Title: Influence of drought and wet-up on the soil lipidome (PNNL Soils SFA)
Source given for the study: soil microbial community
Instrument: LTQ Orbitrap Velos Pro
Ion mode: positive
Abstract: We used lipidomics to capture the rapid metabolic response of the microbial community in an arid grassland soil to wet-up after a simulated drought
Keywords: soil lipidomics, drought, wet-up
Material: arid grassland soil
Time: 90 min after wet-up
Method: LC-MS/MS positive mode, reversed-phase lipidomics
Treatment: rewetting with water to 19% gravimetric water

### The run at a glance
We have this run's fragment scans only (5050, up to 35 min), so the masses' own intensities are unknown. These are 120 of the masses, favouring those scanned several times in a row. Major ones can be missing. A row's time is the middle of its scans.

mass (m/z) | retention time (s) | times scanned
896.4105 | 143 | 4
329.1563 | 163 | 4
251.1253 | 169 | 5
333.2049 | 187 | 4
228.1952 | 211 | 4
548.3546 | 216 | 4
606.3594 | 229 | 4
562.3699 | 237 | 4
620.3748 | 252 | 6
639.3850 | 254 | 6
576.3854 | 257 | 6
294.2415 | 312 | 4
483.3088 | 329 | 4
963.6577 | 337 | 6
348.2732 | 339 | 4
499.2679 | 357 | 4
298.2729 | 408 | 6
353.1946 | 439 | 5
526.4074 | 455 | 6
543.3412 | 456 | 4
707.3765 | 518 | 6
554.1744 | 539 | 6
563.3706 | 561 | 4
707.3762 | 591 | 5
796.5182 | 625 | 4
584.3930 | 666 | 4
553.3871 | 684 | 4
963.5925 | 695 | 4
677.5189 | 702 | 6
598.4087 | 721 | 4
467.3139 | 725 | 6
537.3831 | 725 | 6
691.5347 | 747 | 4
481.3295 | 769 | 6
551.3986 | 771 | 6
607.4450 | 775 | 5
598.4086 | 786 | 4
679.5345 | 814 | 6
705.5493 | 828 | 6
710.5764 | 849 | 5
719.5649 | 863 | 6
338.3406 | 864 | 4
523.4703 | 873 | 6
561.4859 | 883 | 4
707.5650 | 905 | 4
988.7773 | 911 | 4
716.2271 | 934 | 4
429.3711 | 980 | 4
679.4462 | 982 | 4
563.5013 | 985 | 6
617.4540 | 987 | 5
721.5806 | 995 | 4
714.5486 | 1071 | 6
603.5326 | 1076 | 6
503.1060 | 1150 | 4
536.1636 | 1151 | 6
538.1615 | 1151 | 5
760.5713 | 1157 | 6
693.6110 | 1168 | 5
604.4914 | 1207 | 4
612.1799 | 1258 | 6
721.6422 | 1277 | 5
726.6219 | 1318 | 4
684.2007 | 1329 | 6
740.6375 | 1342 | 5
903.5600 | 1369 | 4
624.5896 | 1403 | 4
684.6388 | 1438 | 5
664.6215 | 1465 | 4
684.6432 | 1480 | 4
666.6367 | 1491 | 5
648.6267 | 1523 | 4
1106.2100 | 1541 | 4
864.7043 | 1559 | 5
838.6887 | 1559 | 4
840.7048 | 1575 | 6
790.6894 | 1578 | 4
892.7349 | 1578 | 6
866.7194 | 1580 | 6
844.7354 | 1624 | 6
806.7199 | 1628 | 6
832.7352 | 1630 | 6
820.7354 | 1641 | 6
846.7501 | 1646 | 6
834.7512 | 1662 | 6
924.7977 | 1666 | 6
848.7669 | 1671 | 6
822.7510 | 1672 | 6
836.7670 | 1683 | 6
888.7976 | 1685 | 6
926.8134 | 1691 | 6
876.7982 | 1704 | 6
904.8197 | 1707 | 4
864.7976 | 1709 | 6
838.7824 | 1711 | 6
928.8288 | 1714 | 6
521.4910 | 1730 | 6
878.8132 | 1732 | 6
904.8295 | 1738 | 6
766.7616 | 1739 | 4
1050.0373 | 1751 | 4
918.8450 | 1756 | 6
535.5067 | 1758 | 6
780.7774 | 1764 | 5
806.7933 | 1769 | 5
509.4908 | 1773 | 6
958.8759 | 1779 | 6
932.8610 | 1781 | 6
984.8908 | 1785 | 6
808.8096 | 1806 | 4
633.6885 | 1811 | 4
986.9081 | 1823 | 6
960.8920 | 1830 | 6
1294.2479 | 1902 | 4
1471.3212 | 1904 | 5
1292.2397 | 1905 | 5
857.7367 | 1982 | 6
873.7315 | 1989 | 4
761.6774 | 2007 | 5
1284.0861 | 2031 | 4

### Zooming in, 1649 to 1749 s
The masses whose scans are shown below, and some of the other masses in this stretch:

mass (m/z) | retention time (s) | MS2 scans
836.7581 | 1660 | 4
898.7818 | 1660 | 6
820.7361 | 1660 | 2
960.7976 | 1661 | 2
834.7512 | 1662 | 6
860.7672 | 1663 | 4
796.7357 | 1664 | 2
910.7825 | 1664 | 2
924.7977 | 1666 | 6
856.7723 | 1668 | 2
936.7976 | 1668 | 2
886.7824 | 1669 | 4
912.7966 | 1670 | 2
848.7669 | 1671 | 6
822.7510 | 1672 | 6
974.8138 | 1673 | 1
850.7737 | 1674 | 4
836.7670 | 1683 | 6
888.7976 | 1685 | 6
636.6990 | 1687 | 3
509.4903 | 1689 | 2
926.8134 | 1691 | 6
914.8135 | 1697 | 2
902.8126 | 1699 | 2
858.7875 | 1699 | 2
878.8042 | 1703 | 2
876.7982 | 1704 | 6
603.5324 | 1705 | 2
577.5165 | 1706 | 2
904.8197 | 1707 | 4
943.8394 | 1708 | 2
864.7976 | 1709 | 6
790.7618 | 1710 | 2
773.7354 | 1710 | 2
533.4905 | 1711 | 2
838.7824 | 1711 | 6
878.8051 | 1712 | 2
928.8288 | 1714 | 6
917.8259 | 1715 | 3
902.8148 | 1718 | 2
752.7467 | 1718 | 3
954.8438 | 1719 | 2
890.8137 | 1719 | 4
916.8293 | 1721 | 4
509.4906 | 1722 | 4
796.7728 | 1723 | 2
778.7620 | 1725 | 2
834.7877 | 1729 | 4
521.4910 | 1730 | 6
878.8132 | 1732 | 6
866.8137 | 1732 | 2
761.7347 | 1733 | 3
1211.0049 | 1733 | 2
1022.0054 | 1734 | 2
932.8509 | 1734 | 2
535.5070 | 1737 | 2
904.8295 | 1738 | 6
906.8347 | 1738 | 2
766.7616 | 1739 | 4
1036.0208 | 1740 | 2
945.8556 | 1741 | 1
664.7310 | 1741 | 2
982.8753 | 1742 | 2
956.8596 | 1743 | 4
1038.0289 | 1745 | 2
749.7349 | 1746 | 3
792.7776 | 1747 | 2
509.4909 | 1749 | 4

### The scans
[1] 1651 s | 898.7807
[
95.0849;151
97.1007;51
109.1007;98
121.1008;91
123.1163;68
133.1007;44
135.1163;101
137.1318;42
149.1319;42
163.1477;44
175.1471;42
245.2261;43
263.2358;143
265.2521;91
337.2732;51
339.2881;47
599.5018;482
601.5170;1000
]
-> triacylglycerol; TG 54:5; C57H100O6; [M+NH4]+. Only the total of carbons and double bonds is known.
Fragment ions: 95.0849: C7H11+; 97.1007: C7H13+; 109.1007: C8H13+; 121.1008: C9H13+; 123.1163: C9H15+; 133.1007: C10H13+; 135.1163: C10H15+; 137.1318: C10H17+; 149.1319: C11H17+; 163.1477: C12H19+; 175.1471: C13H19+; 245.2261: C18H29+; 263.2358: C18H31O+; 265.2521: C18H33O+; 337.2732: C21H37O3+; 339.2881: C21H39O3+; 599.5018: C39H67O4+; 601.5170: C39H69O4+

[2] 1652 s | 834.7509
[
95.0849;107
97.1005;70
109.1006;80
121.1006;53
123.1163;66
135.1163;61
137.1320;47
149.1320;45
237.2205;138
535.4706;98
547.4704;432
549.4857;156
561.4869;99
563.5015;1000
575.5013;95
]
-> triacylglycerol; TG 49:2; C52H96O6; [M+NH4]+.
Fragment ions: 95.0849: C7H11+; 97.1005: C7H13+; 109.1006: C8H13+; 121.1006: C9H13+; 123.1163: C9H15+; 135.1163: C10H15+; 137.1320: C10H17+; 149.1320: C11H17+; 237.2205: C16H29O+; 535.4706: C34H63O4+; 547.4704: C35H63O4+; 549.4857: C35H65O4+; 561.4869: C36H65O4+; 563.5015: C36H67O4+; 575.5013: C37H67O4+

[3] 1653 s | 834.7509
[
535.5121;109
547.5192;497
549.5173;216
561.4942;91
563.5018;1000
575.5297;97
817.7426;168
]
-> Ion formula probably C52H100NO6+.
Fragment ions: 563.5018: C36H67O4+

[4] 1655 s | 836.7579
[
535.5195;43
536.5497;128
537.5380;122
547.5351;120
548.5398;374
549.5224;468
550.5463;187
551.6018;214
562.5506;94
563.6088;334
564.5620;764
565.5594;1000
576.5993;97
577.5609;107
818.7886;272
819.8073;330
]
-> Ion formula probably C52H100NO6+. The selected precursor is its M+2 isotope peak.

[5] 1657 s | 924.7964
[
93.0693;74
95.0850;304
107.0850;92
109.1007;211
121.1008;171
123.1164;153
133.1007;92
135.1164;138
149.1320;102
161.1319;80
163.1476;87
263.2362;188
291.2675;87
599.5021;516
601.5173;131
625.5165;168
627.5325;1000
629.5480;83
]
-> [M+NH4]+ of TG 56:6, C59H102O6 (rule-based lipid annotation).
Fragment ions: 93.0693: C7H9+; 95.0850: C7H11+; 107.0850: C8H11+; 109.1007: C8H13+; 121.1008: C9H13+; 123.1164: C9H15+; 133.1007: C10H13+; 135.1164: C10H15+; 149.1320: C11H17+; 161.1319: C12H17+; 163.1476: C12H19+; 263.2362: C18H31O+; 291.2675: C20H35O+; 599.5021: C39H67O4+; 601.5173: C39H69O4+; 625.5165: C41H69O4+; 627.5325: C41H71O4+; 629.5480: C41H73O4+

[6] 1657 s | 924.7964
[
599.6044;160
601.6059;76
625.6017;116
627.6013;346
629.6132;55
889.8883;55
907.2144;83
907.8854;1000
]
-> Ion formula probably C59H106NO6+. Much of the strong signal is not assigned to this ion.

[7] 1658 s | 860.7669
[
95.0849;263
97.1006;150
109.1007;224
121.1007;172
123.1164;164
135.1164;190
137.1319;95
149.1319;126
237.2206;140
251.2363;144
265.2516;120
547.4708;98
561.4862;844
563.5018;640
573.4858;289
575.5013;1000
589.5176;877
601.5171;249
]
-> [M+NH4]+ of TG 51:3, C54H98O6 (rule-based lipid annotation).
Fragment ions: 95.0849: C7H11+; 97.1006: C7H13+; 109.1007: C8H13+; 121.1007: C9H13+; 123.1164: C9H15+; 135.1164: C10H15+; 137.1319: C10H17+; 149.1319: C11H17+; 237.2206: C16H29O+; 251.2363: C17H31O+; 265.2516: C18H33O+; 547.4708: C35H63O4+; 561.4862: C36H65O4+; 563.5018: C36H67O4+; 573.4858: C37H65O4+; 575.5013: C37H67O4+; 589.5176: C38H69O4+; 601.5171: C39H69O4+

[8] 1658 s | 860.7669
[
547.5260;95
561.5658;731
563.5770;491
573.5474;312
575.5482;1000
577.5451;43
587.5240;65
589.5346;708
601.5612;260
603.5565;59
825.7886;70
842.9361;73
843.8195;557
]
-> Ion formula probably C54H102NO6+. This scan alone may not settle the call.

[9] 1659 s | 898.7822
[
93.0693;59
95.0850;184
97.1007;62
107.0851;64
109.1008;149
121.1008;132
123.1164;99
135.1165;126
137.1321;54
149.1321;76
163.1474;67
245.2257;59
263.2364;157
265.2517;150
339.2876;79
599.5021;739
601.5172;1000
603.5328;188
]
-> [M+NH4]+ of TG 54:5, C57H100O6 (rule-based lipid annotation).
Fragment ions: 93.0693: C7H9+; 95.0850: C7H11+; 97.1007: C7H13+; 107.0851: C8H11+; 109.1008: C8H13+; 121.1008: C9H13+; 123.1164: C9H15+; 135.1165: C10H15+; 137.1321: C10H17+; 149.1321: C11H17+; 163.1474: C12H19+; 245.2257: C18H29+; 263.2364: C18H31O+; 265.2517: C18H33O+; 339.2876: C21H39O3+; 599.5021: C39H67O4+; 601.5172: C39H69O4+; 603.5328: C39H71O4+

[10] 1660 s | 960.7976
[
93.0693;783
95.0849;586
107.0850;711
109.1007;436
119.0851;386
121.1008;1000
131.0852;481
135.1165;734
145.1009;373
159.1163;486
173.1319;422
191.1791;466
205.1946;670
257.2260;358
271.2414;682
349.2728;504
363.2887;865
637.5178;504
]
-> Lipid: TG 59:9 (C62H102O6, [M+NH4]+).
Fragment ions: 93.0693: C7H9+; 95.0849: C7H11+; 107.0850: C8H11+; 109.1007: C8H13+; 119.0851: C9H11+; 121.1008: C9H13+; 131.0852: C10H11+; 135.1165: C10H15+; 145.1009: C11H13+; 159.1163: C12H15+; 173.1319: C13H17+; 191.1791: C14H23+; 205.1946: C15H25+; 257.2260: C19H29+; 271.2414: C20H31+; 349.2728: C22H37O3+; 363.2887: C23H39O3+; 637.5178: C42H69O4+

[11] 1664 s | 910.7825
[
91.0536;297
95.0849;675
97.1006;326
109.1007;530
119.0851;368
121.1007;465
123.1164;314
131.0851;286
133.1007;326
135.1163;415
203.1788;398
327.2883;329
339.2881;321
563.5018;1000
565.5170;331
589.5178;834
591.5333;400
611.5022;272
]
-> Lipid: TG 55:6 (C58H100O6, [M+NH4]+).
Fragment ions: 91.0536: C7H7+; 95.0849: C7H11+; 97.1006: C7H13+; 109.1007: C8H13+; 119.0851: C9H11+; 121.1007: C9H13+; 123.1164: C9H15+; 131.0851: C10H11+; 133.1007: C10H13+; 135.1163: C10H15+; 203.1788: C15H23+; 327.2883: C20H39O3+; 339.2881: C21H39O3+; 563.5018: C36H67O4+; 565.5170: C36H69O4+; 589.5178: C38H69O4+; 591.5333: C38H71O4+; 611.5022: C40H67O4+

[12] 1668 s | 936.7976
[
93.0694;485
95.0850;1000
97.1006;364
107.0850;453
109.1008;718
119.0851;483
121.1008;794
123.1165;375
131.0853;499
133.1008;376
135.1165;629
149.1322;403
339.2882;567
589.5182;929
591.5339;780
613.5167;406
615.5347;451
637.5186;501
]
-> The ion is C60H106NO6+. Class: Glycerolipids.
Fragment ions: 93.0694: C7H9+; 95.0850: C7H11+; 97.1006: C7H13+; 107.0850: C8H11+; 109.1008: C8H13+; 119.0851: C9H11+; 121.1008: C9H13+; 123.1165: C9H15+; 131.0853: C10H11+; 133.1008: C10H13+; 135.1165: C10H15+; 149.1322: C11H17+; 339.2882: C21H39O3+; 589.5182: C38H69O4+; 591.5339: C38H71O4+; 613.5167: C40H69O4+; 637.5186: C42H69O4+

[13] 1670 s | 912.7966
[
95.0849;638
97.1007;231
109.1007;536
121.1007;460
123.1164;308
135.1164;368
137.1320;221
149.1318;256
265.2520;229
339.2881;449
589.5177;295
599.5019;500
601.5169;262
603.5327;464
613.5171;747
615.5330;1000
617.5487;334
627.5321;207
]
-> Lipid: TG 55:5 (C58H102O6, [M+NH4]+).
Fragment ions: 95.0849: C7H11+; 97.1007: C7H13+; 109.1007: C8H13+; 121.1007: C9H13+; 123.1164: C9H15+; 135.1164: C10H15+; 137.1320: C10H17+; 149.1318: C11H17+; 265.2520: C18H33O+; 339.2881: C21H39O3+; 589.5177: C38H69O4+; 599.5019: C39H67O4+; 601.5169: C39H69O4+; 603.5327: C39H71O4+; 613.5171: C40H69O4+; 615.5330: C40H71O4+; 617.5487: C40H73O4+; 627.5321: C41H71O4+

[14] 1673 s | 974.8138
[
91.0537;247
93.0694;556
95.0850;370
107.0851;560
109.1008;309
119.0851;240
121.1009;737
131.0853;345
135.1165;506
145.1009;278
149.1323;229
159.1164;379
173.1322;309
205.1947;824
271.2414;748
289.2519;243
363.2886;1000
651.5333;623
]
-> triacylglycerol; TG 60:9; C63H104O6; [M+NH4]+.
Fragment ions: 91.0537: C7H7+; 93.0694: C7H9+; 95.0850: C7H11+; 107.0851: C8H11+; 109.1008: C8H13+; 119.0851: C9H11+; 121.1009: C9H13+; 131.0853: C10H11+; 135.1165: C10H15+; 145.1009: C11H13+; 149.1323: C11H17+; 159.1164: C12H15+; 173.1322: C13H17+; 205.1947: C15H25+; 271.2414: C20H31+; 289.2519: C20H33O+; 363.2886: C23H39O3+; 651.5333: C43H71O4+

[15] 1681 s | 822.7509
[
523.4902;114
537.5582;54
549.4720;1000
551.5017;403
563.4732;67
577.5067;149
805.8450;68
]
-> The ion is C51H100NO6+. Class: Glycerolipids.
Fragment ions: 537.5582: C36H73O2+; 549.4720: C34H63NO4+•; 551.5017: C35H67O4+; 577.5067: C36H67NO4+•

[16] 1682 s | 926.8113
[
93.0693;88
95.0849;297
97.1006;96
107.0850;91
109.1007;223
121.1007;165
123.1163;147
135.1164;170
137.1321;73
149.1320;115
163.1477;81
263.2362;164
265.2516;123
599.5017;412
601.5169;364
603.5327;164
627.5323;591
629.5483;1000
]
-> Level 3: TG 56:5 | C59H104O6 | [M+NH4]+.
Fragment ions: 93.0693: C7H9+; 95.0849: C7H11+; 97.1006: C7H13+; 107.0850: C8H11+; 109.1007: C8H13+; 121.1007: C9H13+; 123.1163: C9H15+; 135.1164: C10H15+; 137.1321: C10H17+; 149.1320: C11H17+; 163.1477: C12H19+; 263.2362: C18H31O+; 265.2516: C18H33O+; 599.5017: C39H67O4+; 601.5169: C39H69O4+; 603.5327: C39H71O4+; 627.5323: C41H71O4+; 629.5483: C41H73O4+

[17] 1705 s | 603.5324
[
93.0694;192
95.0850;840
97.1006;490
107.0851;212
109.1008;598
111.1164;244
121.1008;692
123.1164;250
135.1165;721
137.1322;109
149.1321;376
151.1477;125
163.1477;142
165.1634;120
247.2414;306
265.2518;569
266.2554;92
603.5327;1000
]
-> The ion is C39H71O4+. Class: Glycerolipids.
Fragment ions: 93.0694: C7H9+; 95.0850: C7H11+; 97.1006: C7H13+; 107.0851: C8H11+; 109.1008: C8H13+; 111.1164: C8H15+; 121.1008: C9H13+; 123.1164: C9H15+; 135.1165: C10H15+; 137.1322: C10H17+; 149.1321: C11H17+; 151.1477: C11H19+; 163.1477: C12H19+; 165.1634: C12H21+; 247.2414: C18H31+; 265.2518: C18H33O+; 603.5327: C39H71O4+ (precursor)

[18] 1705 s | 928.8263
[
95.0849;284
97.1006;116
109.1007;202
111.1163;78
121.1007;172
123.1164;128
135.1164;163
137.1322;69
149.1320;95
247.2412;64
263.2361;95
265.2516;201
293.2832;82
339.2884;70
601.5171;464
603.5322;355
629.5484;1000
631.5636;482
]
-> [M+NH4]+ of TG 56:4, C59H106O6 (rule-based lipid annotation).
Fragment ions: 95.0849: C7H11+; 97.1006: C7H13+; 109.1007: C8H13+; 111.1163: C8H15+; 121.1007: C9H13+; 123.1164: C9H15+; 135.1164: C10H15+; 137.1322: C10H17+; 149.1320: C11H17+; 247.2412: C18H31+; 263.2361: C18H31O+; 265.2516: C18H33O+; 293.2832: C20H37O+; 339.2884: C21H39O3+; 601.5171: C39H69O4+; 603.5322: C39H71O4+; 629.5484: C41H73O4+; 631.5636: C41H75O4+

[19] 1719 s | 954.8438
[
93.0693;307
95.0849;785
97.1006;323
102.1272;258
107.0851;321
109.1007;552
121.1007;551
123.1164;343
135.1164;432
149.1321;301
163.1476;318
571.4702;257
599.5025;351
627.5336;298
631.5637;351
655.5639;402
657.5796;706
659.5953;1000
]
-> The ion is C61H112NO6+. Class: Glycerolipids.
Fragment ions: 93.0693: C7H9+; 95.0849: C7H11+; 97.1006: C7H13+; 107.0851: C8H11+; 109.1007: C8H13+; 121.1007: C9H13+; 123.1164: C9H15+; 135.1164: C10H15+; 149.1321: C11H17+; 163.1476: C12H19+; 571.4702: C37H63O4+; 599.5025: C39H67O4+; 627.5336: C41H71O4+; 631.5637: C41H75O4+; 655.5639: C43H75O4+; 657.5796: C43H77O4+; 659.5953: C43H79O4+

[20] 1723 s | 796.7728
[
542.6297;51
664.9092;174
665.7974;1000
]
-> Ion formula probably C50H102NO5+. Much of the strong signal is not assigned to this ion.

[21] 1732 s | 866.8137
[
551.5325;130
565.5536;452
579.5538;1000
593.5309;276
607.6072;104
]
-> The ion is C54H108NO6+.
Fragment ions: 565.5536: C37H73O3+

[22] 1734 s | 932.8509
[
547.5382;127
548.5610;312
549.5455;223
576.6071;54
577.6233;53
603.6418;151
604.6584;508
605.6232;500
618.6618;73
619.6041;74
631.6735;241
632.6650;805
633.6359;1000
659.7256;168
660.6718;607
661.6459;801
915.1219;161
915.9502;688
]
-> The ion is C59H112NO6+. The selected precursor is its M+2 isotope peak.

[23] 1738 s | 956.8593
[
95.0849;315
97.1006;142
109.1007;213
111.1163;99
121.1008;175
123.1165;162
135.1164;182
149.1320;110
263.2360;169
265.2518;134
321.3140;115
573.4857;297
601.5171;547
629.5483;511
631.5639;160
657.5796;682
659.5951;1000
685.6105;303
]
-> Level 3: TG 58:4 | C61H110O6 | [M+NH4]+.
Fragment ions: 95.0849: C7H11+; 97.1006: C7H13+; 109.1007: C8H13+; 111.1163: C8H15+; 121.1008: C9H13+; 123.1165: C9H15+; 135.1164: C10H15+; 149.1320: C11H17+; 263.2360: C18H31O+; 265.2518: C18H33O+; 321.3140: C22H41O+; 573.4857: C37H65O4+; 601.5171: C39H69O4+; 629.5483: C41H73O4+; 631.5639: C41H75O4+; 657.5796: C43H77O4+; 659.5951: C43H79O4+; 685.6105: C45H81O4+

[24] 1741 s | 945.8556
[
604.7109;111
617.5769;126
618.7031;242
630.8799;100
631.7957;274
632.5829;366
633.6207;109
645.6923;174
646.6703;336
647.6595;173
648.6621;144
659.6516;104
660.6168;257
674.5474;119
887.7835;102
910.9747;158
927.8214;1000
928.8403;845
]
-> Ion formula probably C59H113N2O6+. This ion alone may not settle the call.
Fragment ions: 648.6621: C43H86NO2+; 660.6168: C42H80N2O3+•; 674.5474: C42H74O6+•; 927.8214: C59H109NO6+•

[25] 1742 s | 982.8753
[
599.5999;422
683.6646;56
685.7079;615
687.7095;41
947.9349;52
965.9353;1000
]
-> Ion formula probably C63H116NO6+.
Fragment ions: 599.5999: C41H77NO+•; 683.6646: C47H87O2+

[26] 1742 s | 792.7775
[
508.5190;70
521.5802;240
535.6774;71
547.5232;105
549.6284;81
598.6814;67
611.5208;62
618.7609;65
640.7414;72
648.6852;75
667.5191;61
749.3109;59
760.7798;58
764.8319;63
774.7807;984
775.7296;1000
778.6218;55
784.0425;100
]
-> Ion formula probably C51H102NO4+. This scan alone may not settle the call.

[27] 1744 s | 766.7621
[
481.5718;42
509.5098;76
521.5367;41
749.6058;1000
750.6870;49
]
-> Ion formula probably C49H100NO4+. This scan alone may not settle the call. Much of the strong signal is not assigned to this ion.

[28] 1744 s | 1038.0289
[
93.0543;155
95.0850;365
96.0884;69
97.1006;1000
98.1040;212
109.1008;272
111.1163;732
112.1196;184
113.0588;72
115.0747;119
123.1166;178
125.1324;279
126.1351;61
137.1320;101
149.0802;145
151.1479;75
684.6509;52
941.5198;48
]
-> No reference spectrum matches. No formula scored well. Fragments with one fitting formula: 151.1479 C11H19+, 137.1320 C10H17+, 125.1324 C9H17+, 123.1166 C9H15+, 111.1163 C8H15+, 109.1008 C8H13+, 97.1006 C7H13+, 95.0850 C7H11+, 93.0543 C3H9O3+.

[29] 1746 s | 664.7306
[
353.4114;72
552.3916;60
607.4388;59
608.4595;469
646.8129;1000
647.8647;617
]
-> Likely inorganic or metal-containing ion. This scan alone may not settle the call.

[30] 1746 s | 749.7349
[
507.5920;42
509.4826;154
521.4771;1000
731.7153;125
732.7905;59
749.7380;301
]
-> Ion formula probably C49H97O4+. This scan alone may not settle the call. Much of the strong signal is not assigned to this ion.

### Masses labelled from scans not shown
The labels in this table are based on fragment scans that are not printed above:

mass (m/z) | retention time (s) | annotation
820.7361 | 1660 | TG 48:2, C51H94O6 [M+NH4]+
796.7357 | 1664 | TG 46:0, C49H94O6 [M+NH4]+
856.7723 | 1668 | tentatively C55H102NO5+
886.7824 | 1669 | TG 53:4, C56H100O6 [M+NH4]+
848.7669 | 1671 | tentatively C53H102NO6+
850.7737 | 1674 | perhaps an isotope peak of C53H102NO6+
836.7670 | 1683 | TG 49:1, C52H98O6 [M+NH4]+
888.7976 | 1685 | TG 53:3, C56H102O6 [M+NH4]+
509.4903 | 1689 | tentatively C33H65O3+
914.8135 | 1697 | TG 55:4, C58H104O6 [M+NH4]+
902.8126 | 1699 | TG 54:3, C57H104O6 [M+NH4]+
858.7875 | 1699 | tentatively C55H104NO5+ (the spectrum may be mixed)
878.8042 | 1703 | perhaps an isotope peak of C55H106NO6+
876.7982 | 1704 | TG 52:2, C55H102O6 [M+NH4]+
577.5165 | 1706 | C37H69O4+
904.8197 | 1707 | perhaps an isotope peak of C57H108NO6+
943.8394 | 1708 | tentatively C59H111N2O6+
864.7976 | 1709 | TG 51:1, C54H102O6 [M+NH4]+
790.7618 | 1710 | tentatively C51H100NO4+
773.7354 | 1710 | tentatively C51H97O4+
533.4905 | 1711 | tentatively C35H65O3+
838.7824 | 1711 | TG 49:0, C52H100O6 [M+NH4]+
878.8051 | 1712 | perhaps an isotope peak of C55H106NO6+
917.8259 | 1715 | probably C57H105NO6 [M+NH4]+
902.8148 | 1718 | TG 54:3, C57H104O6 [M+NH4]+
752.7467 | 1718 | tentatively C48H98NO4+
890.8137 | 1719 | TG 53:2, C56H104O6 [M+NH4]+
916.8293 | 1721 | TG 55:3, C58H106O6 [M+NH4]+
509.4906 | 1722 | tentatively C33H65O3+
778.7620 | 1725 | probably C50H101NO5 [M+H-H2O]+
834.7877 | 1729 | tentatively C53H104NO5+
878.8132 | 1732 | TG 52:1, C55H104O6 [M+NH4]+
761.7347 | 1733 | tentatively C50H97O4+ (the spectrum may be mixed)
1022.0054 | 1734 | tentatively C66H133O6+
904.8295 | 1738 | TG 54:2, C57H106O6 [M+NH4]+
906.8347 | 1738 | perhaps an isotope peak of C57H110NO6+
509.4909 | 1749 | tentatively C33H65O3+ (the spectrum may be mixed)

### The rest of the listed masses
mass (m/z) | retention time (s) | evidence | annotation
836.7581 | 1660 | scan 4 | perhaps an isotope peak of C52H100NO6+
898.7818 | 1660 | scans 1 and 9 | TG 54:5, C57H100O6 [M+NH4]+
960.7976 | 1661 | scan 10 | TG 59:9, C62H102O6 [M+NH4]+
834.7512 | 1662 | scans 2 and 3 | TG 49:2, C52H96O6 [M+NH4]+
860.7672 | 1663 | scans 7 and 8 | TG 51:3, C54H98O6 [M+NH4]+
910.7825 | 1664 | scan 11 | TG 55:6, C58H100O6 [M+NH4]+
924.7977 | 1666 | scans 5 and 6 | TG 56:6, C59H102O6 [M+NH4]+
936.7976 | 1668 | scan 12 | C60H106NO6+
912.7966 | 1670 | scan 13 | TG 55:5, C58H102O6 [M+NH4]+
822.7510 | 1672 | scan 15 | C51H100NO6+
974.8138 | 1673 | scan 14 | TG 60:9, C63H104O6 [M+NH4]+
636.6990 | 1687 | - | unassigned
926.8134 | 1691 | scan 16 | TG 56:5, C59H104O6 [M+NH4]+
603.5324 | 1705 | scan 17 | C39H71O4+
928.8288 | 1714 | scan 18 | TG 56:4, C59H106O6 [M+NH4]+
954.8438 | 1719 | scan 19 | C61H112NO6+
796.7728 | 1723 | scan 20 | tentatively C50H102NO5+ (the spectrum may be mixed)
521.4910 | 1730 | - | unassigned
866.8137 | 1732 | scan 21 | C54H108NO6+
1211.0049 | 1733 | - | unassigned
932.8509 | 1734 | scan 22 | perhaps an isotope peak of C59H112NO6+
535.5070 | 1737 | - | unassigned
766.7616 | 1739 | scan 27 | tentatively C49H100NO4+ (the spectrum may be mixed)
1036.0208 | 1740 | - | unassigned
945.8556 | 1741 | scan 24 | tentatively C59H113N2O6+
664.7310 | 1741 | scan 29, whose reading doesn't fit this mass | unassigned
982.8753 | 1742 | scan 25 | tentatively C63H116NO6+
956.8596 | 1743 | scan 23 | TG 58:4, C61H110O6 [M+NH4]+
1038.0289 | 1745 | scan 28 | unassigned
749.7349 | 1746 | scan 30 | tentatively C49H97O4+ (the spectrum may be mixed)
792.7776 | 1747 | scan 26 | tentatively C51H102NO4+